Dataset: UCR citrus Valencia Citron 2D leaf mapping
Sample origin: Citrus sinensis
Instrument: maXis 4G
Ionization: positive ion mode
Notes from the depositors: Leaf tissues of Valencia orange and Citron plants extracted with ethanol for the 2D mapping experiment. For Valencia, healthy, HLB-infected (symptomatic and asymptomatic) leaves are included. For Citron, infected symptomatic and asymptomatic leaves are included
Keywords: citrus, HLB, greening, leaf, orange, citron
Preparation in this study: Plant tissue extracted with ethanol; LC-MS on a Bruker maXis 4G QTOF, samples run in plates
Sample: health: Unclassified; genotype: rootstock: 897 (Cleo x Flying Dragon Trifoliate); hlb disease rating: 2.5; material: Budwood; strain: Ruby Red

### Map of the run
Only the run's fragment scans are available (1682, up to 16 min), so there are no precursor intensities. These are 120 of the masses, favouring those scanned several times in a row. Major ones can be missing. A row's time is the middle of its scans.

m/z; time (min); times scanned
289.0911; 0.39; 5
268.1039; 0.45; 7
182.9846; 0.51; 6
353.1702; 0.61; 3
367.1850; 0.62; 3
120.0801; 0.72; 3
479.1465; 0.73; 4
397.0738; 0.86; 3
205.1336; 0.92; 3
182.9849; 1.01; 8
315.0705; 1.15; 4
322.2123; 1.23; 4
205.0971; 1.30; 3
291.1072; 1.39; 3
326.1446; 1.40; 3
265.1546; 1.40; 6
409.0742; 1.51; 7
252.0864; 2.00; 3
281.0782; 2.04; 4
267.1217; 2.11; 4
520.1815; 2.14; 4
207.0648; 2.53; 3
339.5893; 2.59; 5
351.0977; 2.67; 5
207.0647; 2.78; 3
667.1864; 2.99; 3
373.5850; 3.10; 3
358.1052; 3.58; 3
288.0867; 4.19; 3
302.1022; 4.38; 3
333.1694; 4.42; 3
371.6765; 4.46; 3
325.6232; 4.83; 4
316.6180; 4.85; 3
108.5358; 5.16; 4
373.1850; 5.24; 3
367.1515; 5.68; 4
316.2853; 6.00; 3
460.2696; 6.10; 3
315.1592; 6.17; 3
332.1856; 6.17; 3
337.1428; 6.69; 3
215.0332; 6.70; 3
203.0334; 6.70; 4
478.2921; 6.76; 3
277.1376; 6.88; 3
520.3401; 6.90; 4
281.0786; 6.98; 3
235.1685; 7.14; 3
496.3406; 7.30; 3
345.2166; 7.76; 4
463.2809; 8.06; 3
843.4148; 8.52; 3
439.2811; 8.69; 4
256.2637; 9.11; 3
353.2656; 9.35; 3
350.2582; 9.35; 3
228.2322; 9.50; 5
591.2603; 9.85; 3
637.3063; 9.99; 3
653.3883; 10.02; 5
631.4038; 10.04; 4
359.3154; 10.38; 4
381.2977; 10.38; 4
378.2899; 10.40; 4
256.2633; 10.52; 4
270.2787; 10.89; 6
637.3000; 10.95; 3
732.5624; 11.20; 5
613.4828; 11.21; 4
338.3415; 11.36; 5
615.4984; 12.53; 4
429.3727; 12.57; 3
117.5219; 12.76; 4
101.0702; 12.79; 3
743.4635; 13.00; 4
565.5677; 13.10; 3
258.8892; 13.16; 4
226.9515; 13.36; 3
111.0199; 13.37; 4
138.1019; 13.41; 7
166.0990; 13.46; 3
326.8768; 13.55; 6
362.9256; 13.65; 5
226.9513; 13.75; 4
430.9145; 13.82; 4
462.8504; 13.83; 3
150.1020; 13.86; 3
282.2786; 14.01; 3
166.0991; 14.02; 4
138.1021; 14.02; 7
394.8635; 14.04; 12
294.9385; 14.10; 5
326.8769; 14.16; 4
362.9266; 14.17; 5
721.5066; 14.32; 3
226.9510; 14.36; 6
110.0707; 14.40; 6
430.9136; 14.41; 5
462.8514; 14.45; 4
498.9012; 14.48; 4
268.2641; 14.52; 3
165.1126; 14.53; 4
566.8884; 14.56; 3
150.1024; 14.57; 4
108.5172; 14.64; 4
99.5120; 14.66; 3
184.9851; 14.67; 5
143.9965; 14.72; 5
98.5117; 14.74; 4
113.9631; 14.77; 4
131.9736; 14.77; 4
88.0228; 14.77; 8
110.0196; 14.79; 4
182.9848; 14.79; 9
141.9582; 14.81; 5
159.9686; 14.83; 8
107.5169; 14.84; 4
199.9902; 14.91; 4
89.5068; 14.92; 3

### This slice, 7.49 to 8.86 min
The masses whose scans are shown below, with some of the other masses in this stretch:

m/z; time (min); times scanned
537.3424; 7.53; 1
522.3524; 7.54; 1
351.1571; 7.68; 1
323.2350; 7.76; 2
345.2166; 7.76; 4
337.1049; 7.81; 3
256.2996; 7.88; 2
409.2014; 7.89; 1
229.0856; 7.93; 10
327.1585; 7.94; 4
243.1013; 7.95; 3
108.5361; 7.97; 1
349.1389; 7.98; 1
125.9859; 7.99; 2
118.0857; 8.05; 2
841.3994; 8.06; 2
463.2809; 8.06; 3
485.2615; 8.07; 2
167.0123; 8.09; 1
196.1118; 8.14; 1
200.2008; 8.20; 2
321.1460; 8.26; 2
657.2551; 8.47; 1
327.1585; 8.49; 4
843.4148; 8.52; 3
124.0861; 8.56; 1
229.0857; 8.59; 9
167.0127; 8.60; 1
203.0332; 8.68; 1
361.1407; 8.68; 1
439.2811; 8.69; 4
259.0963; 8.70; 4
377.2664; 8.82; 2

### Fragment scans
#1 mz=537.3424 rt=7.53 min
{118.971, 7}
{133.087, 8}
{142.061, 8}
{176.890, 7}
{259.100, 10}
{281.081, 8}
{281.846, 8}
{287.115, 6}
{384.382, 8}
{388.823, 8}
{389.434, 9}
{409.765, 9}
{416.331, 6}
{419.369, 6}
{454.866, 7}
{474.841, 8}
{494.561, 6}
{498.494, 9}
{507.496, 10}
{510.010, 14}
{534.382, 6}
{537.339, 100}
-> Best ion formula, uncertain: C28H50NaO8+. This ion alone may not settle the call.

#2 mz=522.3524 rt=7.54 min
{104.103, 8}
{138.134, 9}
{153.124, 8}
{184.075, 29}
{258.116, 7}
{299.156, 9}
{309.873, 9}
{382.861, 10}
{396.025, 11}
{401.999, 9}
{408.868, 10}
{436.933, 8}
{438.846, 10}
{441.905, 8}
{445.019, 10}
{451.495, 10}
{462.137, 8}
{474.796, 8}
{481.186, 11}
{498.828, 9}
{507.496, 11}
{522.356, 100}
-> Ion formula C26H53NO7P+; adduct and structure open. A better scan would help confirm this.

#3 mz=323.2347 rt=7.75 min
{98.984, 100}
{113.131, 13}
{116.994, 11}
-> [M+H]+ of C16H35O4P; best candidate, uncertain: Bis(2-ethylhexyl) phosphate, CCCCC(CC)COP(=O)(O)OCC(CC)CCCC. Estimated probability 0.62. Class: Organic phosphoric acids and derivatives.
Structure candidates for C16H35O4P [M+H]+, most likely first:
  Bis(2-ethylhexyl) phosphate, CCCCC(CC)COP(=O)(O)OCC(CC)CCCC: 0.62
  none of these: 0.38
Peaks:
  113.131 C8H17+
  98.984 H4O4P+

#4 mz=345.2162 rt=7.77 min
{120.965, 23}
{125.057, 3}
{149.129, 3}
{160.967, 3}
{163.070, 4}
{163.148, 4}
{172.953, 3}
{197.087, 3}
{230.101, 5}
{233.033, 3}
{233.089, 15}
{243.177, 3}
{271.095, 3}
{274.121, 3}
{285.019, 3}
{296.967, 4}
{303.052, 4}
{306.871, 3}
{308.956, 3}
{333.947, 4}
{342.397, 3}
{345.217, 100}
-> Appears at about the same time as scan 3, and the two masses fit one molecule, C16H35O4P, as [M+H]+ there and [M+Na]+ here. That would make the ion C16H35NaO4P+.

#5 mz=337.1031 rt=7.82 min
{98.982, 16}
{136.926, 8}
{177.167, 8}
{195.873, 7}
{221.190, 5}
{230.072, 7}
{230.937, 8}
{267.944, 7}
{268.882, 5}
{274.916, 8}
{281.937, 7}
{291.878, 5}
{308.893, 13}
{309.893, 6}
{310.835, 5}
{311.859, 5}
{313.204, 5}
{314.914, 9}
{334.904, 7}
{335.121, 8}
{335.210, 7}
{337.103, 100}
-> Best ion formula, uncertain: C18H18NaO5+. This ion alone may not settle the call.

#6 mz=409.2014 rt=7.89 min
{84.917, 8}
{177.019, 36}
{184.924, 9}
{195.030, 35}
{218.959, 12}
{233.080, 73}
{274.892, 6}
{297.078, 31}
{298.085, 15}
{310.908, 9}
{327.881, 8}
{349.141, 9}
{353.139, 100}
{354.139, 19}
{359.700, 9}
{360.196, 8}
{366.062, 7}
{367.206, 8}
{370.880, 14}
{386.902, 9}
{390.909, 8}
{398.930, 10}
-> [M+H]+ of C25H28O5; a weak lead is 6,8-Diprenylnaringenin, CC(C)=CCc1c(O)c(CC=C(C)C)c2c(c1O)C(=O)CC(c1ccc(O)cc1)O2 or something close to it. Estimated probability 0.58. Class: Flavonoids.
Peaks:
  353.139 C21H21O5+ loss of C4H8
  349.141 C22H21O4+ loss of C3H8O
  233.080 C13H13O4+ loss of C12H16O
  177.019 C9H5O4+

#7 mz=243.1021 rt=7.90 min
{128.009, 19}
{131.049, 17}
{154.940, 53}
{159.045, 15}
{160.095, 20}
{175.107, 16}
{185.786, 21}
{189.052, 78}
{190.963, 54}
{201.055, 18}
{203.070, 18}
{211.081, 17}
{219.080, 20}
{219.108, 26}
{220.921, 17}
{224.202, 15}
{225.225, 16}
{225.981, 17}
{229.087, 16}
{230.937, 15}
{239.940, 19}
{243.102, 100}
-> Best ion formula, uncertain: C15H15O3+.

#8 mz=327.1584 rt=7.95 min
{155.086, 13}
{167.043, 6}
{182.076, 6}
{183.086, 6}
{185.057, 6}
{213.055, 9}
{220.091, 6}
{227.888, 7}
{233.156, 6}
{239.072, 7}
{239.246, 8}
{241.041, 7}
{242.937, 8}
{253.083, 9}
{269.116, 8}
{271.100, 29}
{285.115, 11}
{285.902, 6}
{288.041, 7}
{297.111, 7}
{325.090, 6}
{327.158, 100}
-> Ion formula C20H23O4+; adduct and structure open. A better scan would help confirm this.

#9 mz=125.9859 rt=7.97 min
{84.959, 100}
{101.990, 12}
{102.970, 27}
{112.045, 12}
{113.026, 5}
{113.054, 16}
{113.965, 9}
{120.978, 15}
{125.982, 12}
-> Reads as calcium adduct ion (CaC3H4NO2+). Estimated probability 0.65.

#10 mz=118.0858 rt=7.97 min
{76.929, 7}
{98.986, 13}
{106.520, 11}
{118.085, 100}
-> Ion formula C5H12NO2+; adduct and structure open. A better scan would help confirm this.

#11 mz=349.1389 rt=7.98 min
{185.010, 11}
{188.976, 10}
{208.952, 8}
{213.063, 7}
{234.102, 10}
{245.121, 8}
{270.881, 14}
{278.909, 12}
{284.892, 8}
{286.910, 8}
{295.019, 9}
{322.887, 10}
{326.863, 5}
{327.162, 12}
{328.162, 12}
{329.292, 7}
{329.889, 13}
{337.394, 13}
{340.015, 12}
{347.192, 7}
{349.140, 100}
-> Best ion formula, uncertain: C20H22NaO4+. This ion alone may not settle the call.

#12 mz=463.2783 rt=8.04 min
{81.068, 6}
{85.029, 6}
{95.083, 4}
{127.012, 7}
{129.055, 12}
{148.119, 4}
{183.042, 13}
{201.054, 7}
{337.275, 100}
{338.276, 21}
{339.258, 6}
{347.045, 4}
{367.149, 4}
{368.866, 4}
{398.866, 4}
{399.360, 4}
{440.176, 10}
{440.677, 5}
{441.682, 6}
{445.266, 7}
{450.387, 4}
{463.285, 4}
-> C23H44O7P+; most likely C23H43O7P as [M+H]+. No structure assigned. Estimated probability 0.90. Class: Glycerophospholipids. A better scan would help confirm this.
Structure candidates for C23H43O7P [M+H]+, most likely first:
  CCCCCC=CCC=CCCCCCCCC(=O)OCC(O)COP(=O)(O)OCC: 0.45
  CCCCCC=CCC=CCCCCCCCC(=O)OCC(O)COP(=O)(OC)OC (in silico): 0.04
  CCCCCC=CCC=CCCCCCCCC(=O)OC(CO)COP(=O)(O)OCC (in silico): 0.03
  none of these: 0.48
Peaks:
  463.285 C23H44O7P+ precursor
  337.275 C21H37O3+ loss of C2H7O4P
  201.054 C12H9O3+
  183.042 C5H12O5P+
  129.055 C6H9O3+
  85.029 C4H5O2+

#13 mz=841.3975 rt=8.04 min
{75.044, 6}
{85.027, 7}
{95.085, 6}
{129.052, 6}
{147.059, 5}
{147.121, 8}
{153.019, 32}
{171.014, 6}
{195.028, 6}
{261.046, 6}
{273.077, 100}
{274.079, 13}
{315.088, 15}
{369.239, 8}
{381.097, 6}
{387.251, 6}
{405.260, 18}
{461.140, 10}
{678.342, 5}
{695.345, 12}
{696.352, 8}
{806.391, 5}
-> Best ion formula, uncertain: C45H61O15+. Estimated probability 0.71.
Peaks:
  695.345 C39H51O11+ loss of C6H10O4
  387.251 C24H35O4+
  381.097 C21H17O7+
  369.239 C24H33O3+
  315.088 C17H15O6+
  273.077 C15H13O5+
  261.046 C6H13O11+
  195.028 C9H7O5+
  153.019 C7H5O4+
  95.085 C7H11+
  85.027 C4H5O2+
  75.044 C3H7O2+

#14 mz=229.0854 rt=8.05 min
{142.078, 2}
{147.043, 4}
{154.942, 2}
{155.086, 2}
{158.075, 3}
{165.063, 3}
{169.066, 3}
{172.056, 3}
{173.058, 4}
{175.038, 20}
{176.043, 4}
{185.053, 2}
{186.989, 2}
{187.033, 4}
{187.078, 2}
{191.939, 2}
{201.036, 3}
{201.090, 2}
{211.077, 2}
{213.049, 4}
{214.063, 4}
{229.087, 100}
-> Ion formula C14H13O3+; adduct and structure open. Estimated probability 0.99. Class: Coumarins and derivatives.
Peaks:
  229.087 C14H13O3+ precursor
  201.090 C13H13O2+ loss of CO
  175.038 C10H7O3+ loss of C4H6
  173.058 C11H9O2+ loss of C3H4O
  169.066 C12H9O+ loss of C2H4O2
  155.086 C12H11+ loss of C2H2O3
  147.043 C9H7O2+ loss of C5H6O

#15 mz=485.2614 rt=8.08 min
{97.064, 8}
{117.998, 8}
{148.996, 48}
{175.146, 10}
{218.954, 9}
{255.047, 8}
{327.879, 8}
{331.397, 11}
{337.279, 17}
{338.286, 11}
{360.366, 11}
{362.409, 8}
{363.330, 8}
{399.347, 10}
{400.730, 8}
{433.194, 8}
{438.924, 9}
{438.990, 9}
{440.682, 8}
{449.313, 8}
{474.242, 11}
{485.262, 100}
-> Comes out with scan 12, and the two masses fit one molecule, C23H43O7P, as [M+H]+ there and [M+Na]+ here. That would make the ion C23H43NaO7P+.

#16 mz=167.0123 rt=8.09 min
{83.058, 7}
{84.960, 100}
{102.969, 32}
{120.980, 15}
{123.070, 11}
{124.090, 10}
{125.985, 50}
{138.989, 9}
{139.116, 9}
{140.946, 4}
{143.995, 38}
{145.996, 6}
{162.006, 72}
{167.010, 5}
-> Reads as inorganic or metal-containing ion. Estimated probability 0.80.

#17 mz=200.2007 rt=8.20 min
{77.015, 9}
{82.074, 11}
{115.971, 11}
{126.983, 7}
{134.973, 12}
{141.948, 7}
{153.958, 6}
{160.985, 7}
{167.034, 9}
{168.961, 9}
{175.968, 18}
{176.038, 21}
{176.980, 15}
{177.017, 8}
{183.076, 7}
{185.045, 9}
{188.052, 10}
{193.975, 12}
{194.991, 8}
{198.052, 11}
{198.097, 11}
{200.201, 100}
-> Best ion formula, uncertain: C12H26NO+. A better scan would help confirm this.

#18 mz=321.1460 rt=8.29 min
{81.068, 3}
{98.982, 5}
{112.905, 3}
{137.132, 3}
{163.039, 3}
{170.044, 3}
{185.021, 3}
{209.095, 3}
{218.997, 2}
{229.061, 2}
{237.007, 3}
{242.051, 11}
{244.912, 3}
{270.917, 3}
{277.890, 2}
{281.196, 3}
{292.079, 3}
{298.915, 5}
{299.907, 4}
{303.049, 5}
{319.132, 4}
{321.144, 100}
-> Best ion formula, uncertain: C19H22NaO3+. This ion alone may not settle the call.

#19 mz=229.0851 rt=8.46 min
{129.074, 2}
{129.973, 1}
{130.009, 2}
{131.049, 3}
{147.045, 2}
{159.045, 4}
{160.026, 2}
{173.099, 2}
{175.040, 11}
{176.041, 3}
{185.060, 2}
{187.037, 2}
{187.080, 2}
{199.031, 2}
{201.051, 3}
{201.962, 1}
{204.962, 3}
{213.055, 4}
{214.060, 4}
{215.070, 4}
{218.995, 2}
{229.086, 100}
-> Best ion formula, uncertain: C14H13O3+.

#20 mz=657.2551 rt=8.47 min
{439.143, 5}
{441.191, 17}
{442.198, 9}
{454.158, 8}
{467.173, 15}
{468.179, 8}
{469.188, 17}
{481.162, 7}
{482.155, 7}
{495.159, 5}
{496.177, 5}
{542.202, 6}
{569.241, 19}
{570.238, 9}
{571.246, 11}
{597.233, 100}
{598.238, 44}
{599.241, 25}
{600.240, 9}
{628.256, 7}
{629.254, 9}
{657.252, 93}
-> Best ion formula, uncertain: C35H37N4O9+. This ion alone may not settle the call. Estimated probability 0.70.
Peaks:
  657.252 C35H37N4O9+ precursor
  629.254 C34H37N4O8+ loss of CO
  599.241 C34H35N2O8+ loss of CH2N2O
  597.233 C33H33N4O7+ loss of C2H4O2
  571.246 C33H35N2O7+ loss of C2H2N2O2
  569.241 C32H33N4O6+ loss of C3H4O3
  454.158 C23H24N3O7+

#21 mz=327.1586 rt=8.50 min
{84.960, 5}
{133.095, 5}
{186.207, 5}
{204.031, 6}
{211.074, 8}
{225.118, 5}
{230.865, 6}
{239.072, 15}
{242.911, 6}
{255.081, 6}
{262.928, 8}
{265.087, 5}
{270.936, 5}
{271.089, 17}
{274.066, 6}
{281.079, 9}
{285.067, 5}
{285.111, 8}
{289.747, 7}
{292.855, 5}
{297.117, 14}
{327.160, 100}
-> Best ion formula, uncertain: C20H23O4+. A better scan would help confirm this.

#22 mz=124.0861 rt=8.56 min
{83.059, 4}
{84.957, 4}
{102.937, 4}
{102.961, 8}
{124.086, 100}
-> Ion formula C6H10N3+; adduct and structure open. A better scan would help confirm this.

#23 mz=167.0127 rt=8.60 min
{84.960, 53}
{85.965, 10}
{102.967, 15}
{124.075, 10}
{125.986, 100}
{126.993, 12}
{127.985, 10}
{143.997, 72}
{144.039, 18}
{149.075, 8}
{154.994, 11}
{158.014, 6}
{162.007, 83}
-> Reads as calcium adduct ion (CaC5H7N2O2+). A better scan would help confirm this. Estimated probability 0.83.

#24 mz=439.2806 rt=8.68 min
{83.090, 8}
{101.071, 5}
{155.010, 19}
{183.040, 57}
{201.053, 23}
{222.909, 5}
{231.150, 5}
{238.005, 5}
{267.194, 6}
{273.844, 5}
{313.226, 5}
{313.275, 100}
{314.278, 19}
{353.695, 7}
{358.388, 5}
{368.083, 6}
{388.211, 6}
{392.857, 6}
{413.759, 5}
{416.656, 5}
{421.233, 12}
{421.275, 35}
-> Best ion formula, uncertain: C21H44O7P+. Estimated probability 0.63. Class: Glycerophospholipids.
Structure candidates for C21H43O7P [M+H]+, most likely first:
  CCCCCCCCCCCCCCCC(=O)OCC(O)COP(=O)(O)OCC: 0.38
  CCCCCCCCCCCCCCCC(=O)OCC(O)COP(=O)(OC)OC: 0.09
  none of these: 0.53
Peaks:
  313.275 C19H37O3+ loss of C2H7O4P
  183.040 C5H12O5P+
  155.010 C3H8O5P+

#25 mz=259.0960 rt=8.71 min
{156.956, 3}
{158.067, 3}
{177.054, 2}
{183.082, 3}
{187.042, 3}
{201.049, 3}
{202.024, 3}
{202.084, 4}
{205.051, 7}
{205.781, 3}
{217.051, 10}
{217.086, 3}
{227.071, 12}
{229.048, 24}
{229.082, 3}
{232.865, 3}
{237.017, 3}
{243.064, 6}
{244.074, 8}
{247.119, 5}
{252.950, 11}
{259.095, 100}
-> Ion formula C15H15O4+; adduct and structure open.

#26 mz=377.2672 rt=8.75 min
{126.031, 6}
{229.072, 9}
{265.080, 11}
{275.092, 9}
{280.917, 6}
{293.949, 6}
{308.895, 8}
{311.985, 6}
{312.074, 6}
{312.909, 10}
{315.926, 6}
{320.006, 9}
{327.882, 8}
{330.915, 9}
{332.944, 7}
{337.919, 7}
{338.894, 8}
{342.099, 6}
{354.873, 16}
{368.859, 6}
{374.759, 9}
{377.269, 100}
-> Ion formula C21H38NaO4+; adduct and structure open. This ion alone may not settle the call.

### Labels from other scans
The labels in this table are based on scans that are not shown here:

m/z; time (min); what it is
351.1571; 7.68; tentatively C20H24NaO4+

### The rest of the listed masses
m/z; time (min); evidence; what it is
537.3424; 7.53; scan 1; tentatively C28H50NaO8+
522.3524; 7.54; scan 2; probably C26H53NO7P+
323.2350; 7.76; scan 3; tentatively Bis(2-ethylhexyl) phosphate, C16H35O4P [M+H]+, usually a lab contaminant
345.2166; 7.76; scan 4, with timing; probably [M+Na]+ of the molecule that gives 323.2350 (tentatively Bis(2-ethylhexyl) phosphate), usually a lab contaminant
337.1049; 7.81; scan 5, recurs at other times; tentatively C18H18NaO5+ (perhaps background, or a peak's tail)
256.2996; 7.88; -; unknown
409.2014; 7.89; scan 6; tentatively 6,8-Diprenylnaringenin or an isomer, C25H28O5 [M+H]+
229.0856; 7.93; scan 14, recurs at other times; C14H13O3+ (perhaps background, or a peak's tail)
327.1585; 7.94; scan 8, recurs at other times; probably C20H23O4+ (perhaps background, or a peak's tail)
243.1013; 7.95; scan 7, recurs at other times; tentatively C15H15O3+ (perhaps background, or a peak's tail)
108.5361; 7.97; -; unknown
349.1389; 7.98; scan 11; tentatively C20H22NaO4+
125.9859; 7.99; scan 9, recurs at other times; probably a calcium adduct ion (perhaps background, or a peak's tail)
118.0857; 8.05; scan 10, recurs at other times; probably C5H12NO2+ (perhaps background, or a peak's tail)
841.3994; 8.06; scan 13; tentatively C45H61O15+
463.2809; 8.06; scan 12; probably C23H43O7P [M+H]+
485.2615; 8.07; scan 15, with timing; probably [M+Na]+ of the molecule that gives 463.2809 (C23H43O7P)
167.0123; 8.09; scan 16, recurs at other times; probably an inorganic or metal-containing ion (perhaps background, or a peak's tail)
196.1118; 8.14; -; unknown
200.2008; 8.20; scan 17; tentatively C12H26NO+
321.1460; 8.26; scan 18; tentatively C19H22NaO3+
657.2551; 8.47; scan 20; tentatively C35H37N4O9+
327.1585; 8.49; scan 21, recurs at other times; tentatively C20H23O4+ (perhaps background, or a peak's tail)
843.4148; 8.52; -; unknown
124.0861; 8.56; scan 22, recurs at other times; probably C6H10N3+ (perhaps background, or a peak's tail)
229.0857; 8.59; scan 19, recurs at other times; tentatively C14H13O3+ (perhaps background, or a peak's tail)
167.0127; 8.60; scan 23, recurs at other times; probably a calcium adduct ion (perhaps background, or a peak's tail)
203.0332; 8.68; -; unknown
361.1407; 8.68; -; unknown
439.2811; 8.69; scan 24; tentatively C21H44O7P+
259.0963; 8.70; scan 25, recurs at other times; probably C15H15O4+ (perhaps background, or a peak's tail)
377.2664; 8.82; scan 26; probably C21H38NaO4+

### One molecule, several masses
- At 7.76 min, 2 masses probably come from one molecule, tentatively Bis(2-ethylhexyl) phosphate (C16H35O4P), usually a lab contaminant: 323.2350 [M+H]+ and 345.2166 [M+Na]+.
- At 8.06 min, 2 masses probably come from one molecule, C23H43O7P: 463.2809 [M+H]+ and 485.2615 [M+Na]+.